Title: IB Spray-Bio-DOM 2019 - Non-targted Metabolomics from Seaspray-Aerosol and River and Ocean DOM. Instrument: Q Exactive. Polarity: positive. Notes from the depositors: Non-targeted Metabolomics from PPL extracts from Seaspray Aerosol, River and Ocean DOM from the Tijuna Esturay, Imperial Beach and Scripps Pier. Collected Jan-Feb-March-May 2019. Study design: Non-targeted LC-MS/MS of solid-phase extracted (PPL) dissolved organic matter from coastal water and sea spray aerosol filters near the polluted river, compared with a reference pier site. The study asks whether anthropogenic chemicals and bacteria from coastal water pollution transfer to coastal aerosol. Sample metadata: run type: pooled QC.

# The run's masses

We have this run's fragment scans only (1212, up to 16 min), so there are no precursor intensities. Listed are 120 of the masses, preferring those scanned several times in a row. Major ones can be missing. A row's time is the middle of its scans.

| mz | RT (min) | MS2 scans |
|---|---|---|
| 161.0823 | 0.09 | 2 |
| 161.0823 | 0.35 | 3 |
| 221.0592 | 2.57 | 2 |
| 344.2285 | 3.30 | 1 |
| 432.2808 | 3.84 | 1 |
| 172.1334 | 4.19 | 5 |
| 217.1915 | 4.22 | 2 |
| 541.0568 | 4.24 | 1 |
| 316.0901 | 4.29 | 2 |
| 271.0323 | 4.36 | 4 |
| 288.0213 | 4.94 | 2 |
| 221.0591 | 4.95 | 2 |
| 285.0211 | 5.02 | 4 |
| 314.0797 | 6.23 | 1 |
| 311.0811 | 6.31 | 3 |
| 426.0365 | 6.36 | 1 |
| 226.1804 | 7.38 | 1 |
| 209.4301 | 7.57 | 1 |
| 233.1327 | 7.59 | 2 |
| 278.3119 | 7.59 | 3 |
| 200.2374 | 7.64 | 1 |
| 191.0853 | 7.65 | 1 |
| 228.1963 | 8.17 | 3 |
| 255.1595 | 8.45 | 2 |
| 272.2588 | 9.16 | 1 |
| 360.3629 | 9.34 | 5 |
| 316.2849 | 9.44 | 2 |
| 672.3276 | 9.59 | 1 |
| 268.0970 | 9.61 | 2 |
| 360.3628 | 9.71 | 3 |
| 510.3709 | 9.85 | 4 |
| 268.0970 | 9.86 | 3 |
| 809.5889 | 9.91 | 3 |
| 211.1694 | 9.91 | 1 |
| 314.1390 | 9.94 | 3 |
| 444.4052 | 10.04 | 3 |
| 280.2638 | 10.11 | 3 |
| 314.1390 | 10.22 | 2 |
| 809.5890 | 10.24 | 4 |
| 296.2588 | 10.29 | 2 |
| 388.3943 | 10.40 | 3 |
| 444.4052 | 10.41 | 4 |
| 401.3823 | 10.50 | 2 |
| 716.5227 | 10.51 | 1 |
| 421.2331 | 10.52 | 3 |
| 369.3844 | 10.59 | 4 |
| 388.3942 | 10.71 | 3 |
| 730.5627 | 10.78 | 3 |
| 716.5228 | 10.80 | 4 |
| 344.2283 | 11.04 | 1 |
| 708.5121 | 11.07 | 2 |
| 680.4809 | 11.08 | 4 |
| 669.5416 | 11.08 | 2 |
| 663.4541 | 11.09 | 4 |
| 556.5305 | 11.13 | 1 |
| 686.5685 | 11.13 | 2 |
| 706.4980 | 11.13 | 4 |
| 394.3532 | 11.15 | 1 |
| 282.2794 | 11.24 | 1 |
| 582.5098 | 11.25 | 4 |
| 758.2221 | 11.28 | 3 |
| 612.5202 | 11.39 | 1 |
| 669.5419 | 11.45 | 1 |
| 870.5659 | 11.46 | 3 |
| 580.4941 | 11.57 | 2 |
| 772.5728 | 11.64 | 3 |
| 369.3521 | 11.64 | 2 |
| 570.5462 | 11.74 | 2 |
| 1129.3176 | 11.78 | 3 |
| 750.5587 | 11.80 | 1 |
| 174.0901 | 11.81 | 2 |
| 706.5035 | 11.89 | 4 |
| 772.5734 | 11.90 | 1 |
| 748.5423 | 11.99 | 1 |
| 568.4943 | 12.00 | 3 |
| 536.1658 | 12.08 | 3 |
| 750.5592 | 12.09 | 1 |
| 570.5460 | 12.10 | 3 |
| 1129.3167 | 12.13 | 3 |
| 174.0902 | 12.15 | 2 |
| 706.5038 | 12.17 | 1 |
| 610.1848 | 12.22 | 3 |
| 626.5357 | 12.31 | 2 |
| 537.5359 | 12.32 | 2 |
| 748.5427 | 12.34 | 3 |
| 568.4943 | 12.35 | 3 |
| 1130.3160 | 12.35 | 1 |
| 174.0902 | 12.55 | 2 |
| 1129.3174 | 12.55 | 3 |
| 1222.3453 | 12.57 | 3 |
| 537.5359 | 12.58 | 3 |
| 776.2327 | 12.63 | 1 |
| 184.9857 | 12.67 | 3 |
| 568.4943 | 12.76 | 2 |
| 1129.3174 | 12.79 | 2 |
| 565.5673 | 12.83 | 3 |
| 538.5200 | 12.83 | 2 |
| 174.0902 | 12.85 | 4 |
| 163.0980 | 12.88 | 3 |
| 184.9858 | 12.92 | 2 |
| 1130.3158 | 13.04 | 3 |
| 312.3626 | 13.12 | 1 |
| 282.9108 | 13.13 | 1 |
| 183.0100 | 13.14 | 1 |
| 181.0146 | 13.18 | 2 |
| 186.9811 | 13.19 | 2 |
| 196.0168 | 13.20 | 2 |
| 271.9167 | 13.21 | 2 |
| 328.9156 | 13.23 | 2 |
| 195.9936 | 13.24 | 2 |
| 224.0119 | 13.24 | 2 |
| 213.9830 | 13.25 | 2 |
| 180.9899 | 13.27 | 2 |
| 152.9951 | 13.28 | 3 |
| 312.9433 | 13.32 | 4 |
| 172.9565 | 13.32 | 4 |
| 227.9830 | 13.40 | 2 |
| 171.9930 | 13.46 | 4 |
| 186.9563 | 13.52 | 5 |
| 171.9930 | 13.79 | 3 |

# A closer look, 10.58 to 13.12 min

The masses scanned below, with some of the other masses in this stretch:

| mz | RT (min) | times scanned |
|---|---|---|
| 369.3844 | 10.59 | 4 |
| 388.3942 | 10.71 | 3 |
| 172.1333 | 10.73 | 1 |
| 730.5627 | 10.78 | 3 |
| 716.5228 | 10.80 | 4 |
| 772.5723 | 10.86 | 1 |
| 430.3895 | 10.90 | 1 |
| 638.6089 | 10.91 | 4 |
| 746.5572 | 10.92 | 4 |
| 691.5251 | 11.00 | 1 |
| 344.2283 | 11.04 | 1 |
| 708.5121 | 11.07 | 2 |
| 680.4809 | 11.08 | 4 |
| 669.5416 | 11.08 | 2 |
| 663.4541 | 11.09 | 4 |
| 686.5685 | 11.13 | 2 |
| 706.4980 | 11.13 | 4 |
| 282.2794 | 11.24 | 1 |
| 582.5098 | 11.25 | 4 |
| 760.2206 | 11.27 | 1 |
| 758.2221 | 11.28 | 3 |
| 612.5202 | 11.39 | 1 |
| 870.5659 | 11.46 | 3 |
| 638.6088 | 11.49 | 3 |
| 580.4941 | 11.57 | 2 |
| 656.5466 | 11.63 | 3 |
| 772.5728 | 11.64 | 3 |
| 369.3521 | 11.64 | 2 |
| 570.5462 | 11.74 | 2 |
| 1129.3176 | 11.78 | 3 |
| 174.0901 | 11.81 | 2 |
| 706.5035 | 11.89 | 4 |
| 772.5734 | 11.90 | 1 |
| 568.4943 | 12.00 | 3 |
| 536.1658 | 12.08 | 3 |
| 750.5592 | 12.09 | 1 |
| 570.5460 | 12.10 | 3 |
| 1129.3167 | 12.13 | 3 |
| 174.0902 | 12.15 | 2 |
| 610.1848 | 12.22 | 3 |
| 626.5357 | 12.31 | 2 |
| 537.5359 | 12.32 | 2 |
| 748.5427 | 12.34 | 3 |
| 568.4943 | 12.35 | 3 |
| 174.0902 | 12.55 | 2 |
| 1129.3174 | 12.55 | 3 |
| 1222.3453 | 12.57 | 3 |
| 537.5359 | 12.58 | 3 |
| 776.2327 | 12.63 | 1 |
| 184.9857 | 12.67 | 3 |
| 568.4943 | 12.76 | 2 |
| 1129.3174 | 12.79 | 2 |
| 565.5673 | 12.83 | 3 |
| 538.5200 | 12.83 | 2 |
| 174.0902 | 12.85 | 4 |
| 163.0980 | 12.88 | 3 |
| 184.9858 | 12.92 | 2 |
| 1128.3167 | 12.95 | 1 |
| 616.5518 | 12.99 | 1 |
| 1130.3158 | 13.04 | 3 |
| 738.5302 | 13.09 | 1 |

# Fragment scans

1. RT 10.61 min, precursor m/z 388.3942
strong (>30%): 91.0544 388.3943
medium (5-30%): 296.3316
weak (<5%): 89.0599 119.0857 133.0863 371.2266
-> [M]+ of C27H50N: N-Benzyldimethylstearyl ammonium, CCCCCCCCCCCCCCCCCC[N+](C)(C)Cc1ccccc1, or an isomer much like it. Confidence 0.99. Likely class: Benzene and substituted derivatives.
Annotated peaks:
388.3943 C27H50N+ (precursor)
296.3316 C20H42N+ (loss of C7H8)
119.0857 C9H11+
91.0544 C7H7+

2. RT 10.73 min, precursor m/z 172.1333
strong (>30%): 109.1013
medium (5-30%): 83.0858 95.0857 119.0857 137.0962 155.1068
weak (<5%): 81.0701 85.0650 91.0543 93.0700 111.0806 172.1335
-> Likely formula C9H14O2 ([M+NH4]+, ion C9H18NO2+). Confidence 0.83.
Annotated peaks:
172.1335 C9H18NO2+ (precursor)
155.1068 C9H15O2+ (loss of NH3)
137.0962 C9H13O+ (loss of H2O + NH3)
119.0857 C9H11+ (loss of 2 H2O + NH3)
109.1013 C8H13+ (loss of CH5NO2)
95.0857 C7H11+ (loss of C2H7NO2)
83.0858 C6H11+ (loss of C3H7NO2)
81.0701 C6H9+ (loss of C3H9NO2)

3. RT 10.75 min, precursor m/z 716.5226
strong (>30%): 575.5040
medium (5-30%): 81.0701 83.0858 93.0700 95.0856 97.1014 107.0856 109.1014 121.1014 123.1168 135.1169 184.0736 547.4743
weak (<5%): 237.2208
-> The ion is C39H75NO8P+. Confidence 1.00. Likely class: Glycerophospholipids.
Annotated peaks:
575.5040 C37H67O4+
547.4743 C35H63O4+
237.2208 C16H29O+
184.0736 C5H15NO4P+
135.1169 C10H15+
123.1168 C9H15+
121.1014 C9H13+
109.1014 C8H13+
107.0856 C8H11+
97.1014 C7H13+
95.0856 C7H11+
93.0700 C7H9+
83.0858 C6H11+
81.0701 C6H9+

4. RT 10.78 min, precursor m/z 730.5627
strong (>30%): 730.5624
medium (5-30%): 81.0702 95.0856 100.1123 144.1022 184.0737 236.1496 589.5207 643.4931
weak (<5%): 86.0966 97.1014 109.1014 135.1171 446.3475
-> Fragments are those of a DGTS or DGTA betaine lipid. Mass fits DGTS 34:5, C44H75NO7, as [M+H]+.
Annotated peaks:
730.5624 C44H76NO7+ (precursor)
643.4931 C40H67O6+ (loss of C4H9NO)
589.5207 C38H69O4+
446.3475 C24H48NO6+
236.1496 C10H22NO5+
144.1022 C7H14NO2+
135.1171 C10H15+
109.1014 C8H13+
100.1123 C6H14N+
97.1014 C7H13+
95.0856 C7H11+
81.0702 C6H9+

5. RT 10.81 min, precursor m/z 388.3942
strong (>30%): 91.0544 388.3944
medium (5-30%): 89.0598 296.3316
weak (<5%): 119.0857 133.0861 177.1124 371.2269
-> [M]+ of C27H50N: N-Benzyldimethylstearyl ammonium, CCCCCCCCCCCCCCCCCC[N+](C)(C)Cc1ccccc1, or an isomer much like it. Confidence 0.99. Likely class: Benzene and substituted derivatives.
Annotated peaks:
388.3944 C27H50N+ (precursor)
296.3316 C20H42N+ (loss of C7H8)
119.0857 C9H11+
91.0544 C7H7+

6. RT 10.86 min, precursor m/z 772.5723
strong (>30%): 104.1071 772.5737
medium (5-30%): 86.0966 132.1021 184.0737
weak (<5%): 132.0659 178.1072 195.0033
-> Ion formula probably C46H78NO8+.
Annotated peaks:
772.5737 C46H78NO8+ (precursor)
178.1072 C7H16NO4+
132.1021 C6H14NO2+
104.1071 C5H14NO+
86.0966 C5H12N+

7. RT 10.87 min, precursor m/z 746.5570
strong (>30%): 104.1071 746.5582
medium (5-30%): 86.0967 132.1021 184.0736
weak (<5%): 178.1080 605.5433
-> Likely formula C44H75NO8 ([M+H]+, ion C44H76NO8+). Confidence 0.99. Likely class: Glycerolipids.
Annotated peaks:
746.5582 C44H76NO8+ (precursor)
132.1021 C6H14NO2+
104.1071 C5H14NO+
86.0967 C5H12N+

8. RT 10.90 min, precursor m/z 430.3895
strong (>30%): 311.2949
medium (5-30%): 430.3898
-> The ion is C25H52NO4+. Confidence 0.93. Likely class: Fatty Acyls.
Chance of each structure for C25H52NO4 [M]+:
bis(2-hydroxyethyl)-methyl-(2-octadecanoyloxyethyl)azanium, CCCCCCCCCCCCCCCCCC(=O)OCC[N+](C)(CCO)CCO 26%
none of these 74%
Annotated peaks:
430.3898 C25H52NO4+ (precursor)
311.2949 C20H39O2+

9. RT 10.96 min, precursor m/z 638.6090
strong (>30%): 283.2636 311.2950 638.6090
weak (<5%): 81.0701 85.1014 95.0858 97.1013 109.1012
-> The ion is C40H80NO4+. Confidence 0.95.
Annotated peaks:
638.6090 C40H80NO4+ (precursor)
311.2950 C20H39O2+
283.2636 C18H35O2+

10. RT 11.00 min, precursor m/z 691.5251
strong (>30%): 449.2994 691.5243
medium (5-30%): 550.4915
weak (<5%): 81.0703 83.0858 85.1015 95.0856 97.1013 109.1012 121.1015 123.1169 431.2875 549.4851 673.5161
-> Likely formula C38H72N2O7 ([M+Na]+, ion C38H72N2NaO7+). Confidence 0.82. Likely class: Carboxylic acids and derivatives. This ion alone may not settle the call.
Annotated peaks:
691.5243 C38H72N2NaO7+ (precursor)
449.2994 C23H42N2NaO5+
431.2875 C23H40N2NaO4+
109.1012 C8H13+
95.0856 C7H11+
83.0858 C6H11+
81.0703 C6H9+

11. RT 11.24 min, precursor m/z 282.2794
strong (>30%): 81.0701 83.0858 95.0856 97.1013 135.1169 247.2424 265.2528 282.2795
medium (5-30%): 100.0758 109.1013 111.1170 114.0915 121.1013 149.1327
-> The ion is C18H36NO+. Confidence 1.00. Likely class: Fatty Acyls. Possibly formed in the source.
Annotated peaks:
282.2795 C18H36NO+ (precursor)
265.2528 C18H33O+ (loss of NH3)
247.2424 C18H31+ (loss of H2O + NH3)
149.1327 C11H17+
135.1169 C10H15+
121.1013 C9H13+
114.0915 C6H12NO+
111.1170 C8H15+
109.1013 C8H13+
100.0758 C5H10NO+
97.1013 C7H13+
95.0856 C7H11+
83.0858 C6H11+
81.0701 C6H9+

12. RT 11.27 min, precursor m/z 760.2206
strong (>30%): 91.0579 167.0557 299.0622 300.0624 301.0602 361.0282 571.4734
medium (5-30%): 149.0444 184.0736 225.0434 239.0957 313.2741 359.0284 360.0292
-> Likely siloxane background ion. Confidence 0.95.

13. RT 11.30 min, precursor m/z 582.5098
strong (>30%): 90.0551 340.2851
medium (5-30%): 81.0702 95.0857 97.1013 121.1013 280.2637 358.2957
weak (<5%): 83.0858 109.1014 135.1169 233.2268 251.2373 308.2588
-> The ion is C35H68NO5+. Confidence 1.00. Likely class: Carboxylic acids and derivatives.
Annotated peaks:
358.2957 C20H40NO4+
340.2851 C20H38NO3+
280.2637 C18H34NO+
233.2268 C17H29+
135.1169 C10H15+
121.1013 C9H13+
97.1013 C7H13+
95.0857 C7H11+
90.0551 C3H8NO2+
83.0858 C6H11+
81.0702 C6H9+

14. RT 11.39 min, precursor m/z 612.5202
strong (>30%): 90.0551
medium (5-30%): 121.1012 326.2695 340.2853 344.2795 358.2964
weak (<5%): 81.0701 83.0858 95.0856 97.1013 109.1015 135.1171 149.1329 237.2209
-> Ion formula probably C36H70NO6+. Confidence 0.82.
Annotated peaks:
358.2964 C20H40NO4+
344.2795 C19H38NO4+
340.2853 C20H38NO3+
326.2695 C19H36NO3+
237.2209 C16H29O+
135.1171 C10H15+
121.1012 C9H13+
97.1013 C7H13+
95.0856 C7H11+
90.0551 C3H8NO2+
83.0858 C6H11+

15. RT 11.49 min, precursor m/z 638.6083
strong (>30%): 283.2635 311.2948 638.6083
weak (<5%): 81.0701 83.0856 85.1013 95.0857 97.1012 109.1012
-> The ion is C40H80NO4+. Confidence 0.95.
Annotated peaks:
638.6083 C40H80NO4+ (precursor)
311.2948 C20H39O2+
283.2635 C18H35O2+
95.0857 C7H11+

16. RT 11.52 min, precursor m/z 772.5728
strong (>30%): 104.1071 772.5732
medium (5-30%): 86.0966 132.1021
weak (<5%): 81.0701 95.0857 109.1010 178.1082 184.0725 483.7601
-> Ion formula probably C46H78NO8+.
Annotated peaks:
772.5732 C46H78NO8+ (precursor)
132.1021 C6H14NO2+
104.1071 C5H14NO+
86.0966 C5H12N+

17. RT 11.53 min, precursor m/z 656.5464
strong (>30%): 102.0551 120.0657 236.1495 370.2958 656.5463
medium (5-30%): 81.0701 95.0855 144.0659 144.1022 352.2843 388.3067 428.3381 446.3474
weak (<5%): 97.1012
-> DGTS or DGTA betaine lipid; DGTS 28:0; C38H73NO7; [M+H]+.
Annotated peaks:
656.5463 C38H74NO7+ (precursor)
446.3474 C24H48NO6+
428.3381 C24H46NO5+
388.3067 C21H42NO5+
370.2958 C21H40NO4+
352.2843 C21H38NO3+
236.1495 C10H22NO5+
144.1022 C7H14NO2+
144.0659 C6H10NO3+
120.0657 C4H10NO3+
102.0551 C4H8NO2+
97.1012 C7H13+
95.0855 C7H11+
81.0701 C6H9+

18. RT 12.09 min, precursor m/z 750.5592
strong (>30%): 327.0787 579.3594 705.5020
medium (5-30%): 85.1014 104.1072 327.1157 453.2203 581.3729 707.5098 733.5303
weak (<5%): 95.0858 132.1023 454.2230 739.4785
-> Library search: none. Ranked ion formulas (unconfirmed): C47H77NO4P+, score 0.19. Mass differences fit C2H7N to 705.5020. Fragments with one fitting formula: 104.1072 C5H14NO+, 85.1014 C6H13+. Commonly read as 104.1072 (choline), though other structures fit.

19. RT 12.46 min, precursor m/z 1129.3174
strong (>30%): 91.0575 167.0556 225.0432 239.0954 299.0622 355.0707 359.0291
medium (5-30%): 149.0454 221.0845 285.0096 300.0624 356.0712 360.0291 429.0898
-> Likely siloxane background ion. Confidence 0.95.

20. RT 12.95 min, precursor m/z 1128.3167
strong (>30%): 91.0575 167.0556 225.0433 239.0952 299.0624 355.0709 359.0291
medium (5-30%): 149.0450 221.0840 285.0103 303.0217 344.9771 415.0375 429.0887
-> Likely siloxane background ion. Confidence 0.95.

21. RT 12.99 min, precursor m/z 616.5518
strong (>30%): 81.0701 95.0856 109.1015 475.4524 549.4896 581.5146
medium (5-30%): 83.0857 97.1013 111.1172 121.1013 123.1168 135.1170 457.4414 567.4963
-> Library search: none. Ranked ion formulas (unconfirmed): C36H74NO6+, score 0.71. Top candidate: [M+NH4]+ of C36H70O6. Assuming C36H74NO6+: peaks explained: 581.5146 C36H69O5+, 549.4896 C35H65O4+, 135.1170 C10H15+, 123.1168 C9H15+, 121.1013 C9H13+, 111.1172 C8H15+, 109.1015 C8H13+, 97.1013 C7H13+, 95.0856 C7H11+, 83.0857 C6H11+, 81.0701 C6H9+. Mass differences fit H2O + NH3 to 581.5146.

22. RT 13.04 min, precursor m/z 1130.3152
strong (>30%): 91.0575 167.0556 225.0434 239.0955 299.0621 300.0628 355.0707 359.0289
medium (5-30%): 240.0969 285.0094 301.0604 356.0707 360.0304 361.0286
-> Likely siloxane background ion. Confidence 0.95.

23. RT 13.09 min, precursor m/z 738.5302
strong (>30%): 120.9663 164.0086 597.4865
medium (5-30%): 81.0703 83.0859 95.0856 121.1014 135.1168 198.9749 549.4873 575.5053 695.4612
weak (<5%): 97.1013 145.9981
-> The ion is C38H77NO10P+. This scan alone may not settle the call.

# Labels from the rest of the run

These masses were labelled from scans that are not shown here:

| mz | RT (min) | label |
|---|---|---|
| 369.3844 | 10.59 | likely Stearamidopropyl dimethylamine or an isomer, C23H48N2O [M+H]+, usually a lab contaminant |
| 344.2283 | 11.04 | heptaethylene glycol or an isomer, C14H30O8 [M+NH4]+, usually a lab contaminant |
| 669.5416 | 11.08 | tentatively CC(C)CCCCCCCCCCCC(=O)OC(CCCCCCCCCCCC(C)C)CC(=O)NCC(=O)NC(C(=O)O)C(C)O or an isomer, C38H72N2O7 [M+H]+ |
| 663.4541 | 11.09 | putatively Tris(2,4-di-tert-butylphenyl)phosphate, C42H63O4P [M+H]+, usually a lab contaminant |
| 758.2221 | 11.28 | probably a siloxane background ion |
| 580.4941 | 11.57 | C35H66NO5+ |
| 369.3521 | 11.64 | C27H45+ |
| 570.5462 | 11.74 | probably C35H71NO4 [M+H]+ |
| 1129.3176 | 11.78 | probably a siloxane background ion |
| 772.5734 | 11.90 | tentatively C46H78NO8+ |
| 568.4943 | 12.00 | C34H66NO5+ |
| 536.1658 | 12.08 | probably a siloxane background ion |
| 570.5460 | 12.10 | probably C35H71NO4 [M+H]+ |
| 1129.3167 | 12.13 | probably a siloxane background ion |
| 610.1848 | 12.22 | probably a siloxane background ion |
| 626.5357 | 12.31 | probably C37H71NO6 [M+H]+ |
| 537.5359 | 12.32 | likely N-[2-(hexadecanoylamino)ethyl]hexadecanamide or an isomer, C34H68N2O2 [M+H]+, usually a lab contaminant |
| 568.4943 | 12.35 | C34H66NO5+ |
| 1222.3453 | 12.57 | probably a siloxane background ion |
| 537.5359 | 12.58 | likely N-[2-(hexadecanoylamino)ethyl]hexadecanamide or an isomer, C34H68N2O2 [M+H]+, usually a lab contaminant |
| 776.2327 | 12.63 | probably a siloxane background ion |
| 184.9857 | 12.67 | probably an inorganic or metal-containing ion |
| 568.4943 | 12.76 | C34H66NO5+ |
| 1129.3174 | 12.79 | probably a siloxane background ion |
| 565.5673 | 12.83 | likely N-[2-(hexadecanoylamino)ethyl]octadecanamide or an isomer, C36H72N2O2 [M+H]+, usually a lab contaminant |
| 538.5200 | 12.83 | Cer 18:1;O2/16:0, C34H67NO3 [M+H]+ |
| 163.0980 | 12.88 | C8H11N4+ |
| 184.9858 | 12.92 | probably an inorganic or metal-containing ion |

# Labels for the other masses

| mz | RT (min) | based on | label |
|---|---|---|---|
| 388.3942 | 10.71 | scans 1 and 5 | N-Benzyldimethylstearyl ammonium or an isomer, C27H50N [M]+, usually a lab contaminant |
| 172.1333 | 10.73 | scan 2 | probably C9H14O2 [M+NH4]+ |
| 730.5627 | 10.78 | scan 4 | DGTS 34:5, C44H75NO7 [M+H]+ |
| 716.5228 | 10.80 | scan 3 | C39H75NO8P+ |
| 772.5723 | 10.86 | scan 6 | tentatively C46H78NO8+ |
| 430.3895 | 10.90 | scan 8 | C25H52NO4+ |
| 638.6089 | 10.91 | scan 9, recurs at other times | C40H80NO4+ (perhaps background, or a peak's tail) |
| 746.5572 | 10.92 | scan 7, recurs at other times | probably C44H75NO8 [M+H]+ (perhaps background, or a peak's tail) |
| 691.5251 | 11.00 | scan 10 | probably C38H72N2O7 [M+Na]+ |
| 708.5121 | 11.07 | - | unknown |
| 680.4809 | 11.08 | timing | probably [M+NH4]+ of the molecule that gives 663.4541 (putatively Tris(2,4-di-tert-butylphenyl)phosphate), usually a lab contaminant |
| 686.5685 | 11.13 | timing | probably [M+NH4]+ of the molecule that gives 669.5416 (C38H72N2O7) |
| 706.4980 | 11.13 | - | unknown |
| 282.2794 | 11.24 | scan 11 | C18H36NO+ |
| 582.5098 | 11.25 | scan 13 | C35H68NO5+ |
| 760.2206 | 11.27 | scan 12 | probably a siloxane background ion |
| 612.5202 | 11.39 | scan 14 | tentatively C36H70NO6+ |
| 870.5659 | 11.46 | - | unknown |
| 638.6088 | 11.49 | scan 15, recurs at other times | C40H80NO4+ (perhaps background, or a peak's tail) |
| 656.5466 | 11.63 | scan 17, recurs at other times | DGTS 28:0, C38H73NO7 [M+H]+ (perhaps background, or a peak's tail) |
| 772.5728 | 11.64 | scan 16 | tentatively C46H78NO8+ |
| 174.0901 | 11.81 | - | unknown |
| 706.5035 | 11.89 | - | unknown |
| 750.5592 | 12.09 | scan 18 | unknown |
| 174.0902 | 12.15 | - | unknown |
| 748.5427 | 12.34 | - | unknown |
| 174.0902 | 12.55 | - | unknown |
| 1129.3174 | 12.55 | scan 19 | probably a siloxane background ion |
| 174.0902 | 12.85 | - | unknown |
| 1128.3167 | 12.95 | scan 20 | probably a siloxane background ion |
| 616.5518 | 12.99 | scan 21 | unknown |
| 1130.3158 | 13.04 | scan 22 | probably a siloxane background ion |
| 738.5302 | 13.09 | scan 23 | probably C38H77NO10P+ |

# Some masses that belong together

- At 11.08 min, 2 masses probably come from one molecule, tentatively CC(C)CCCCCCCCCCCC(=O)OC(CCCCCCCCCCCC(C)C)CC(=O)NCC(=O)NC(C(=O)O)C(C)O or an isomer (C38H72N2O7): 669.5416 [M+H]+ and 686.5685 [M+NH4]+.
- At 11.09 min, 2 masses probably come from one molecule, putatively Tris(2,4-di-tert-butylphenyl)phosphate (C42H63O4P), usually a lab contaminant: 663.4541 [M+H]+ and 680.4809 [M+NH4]+.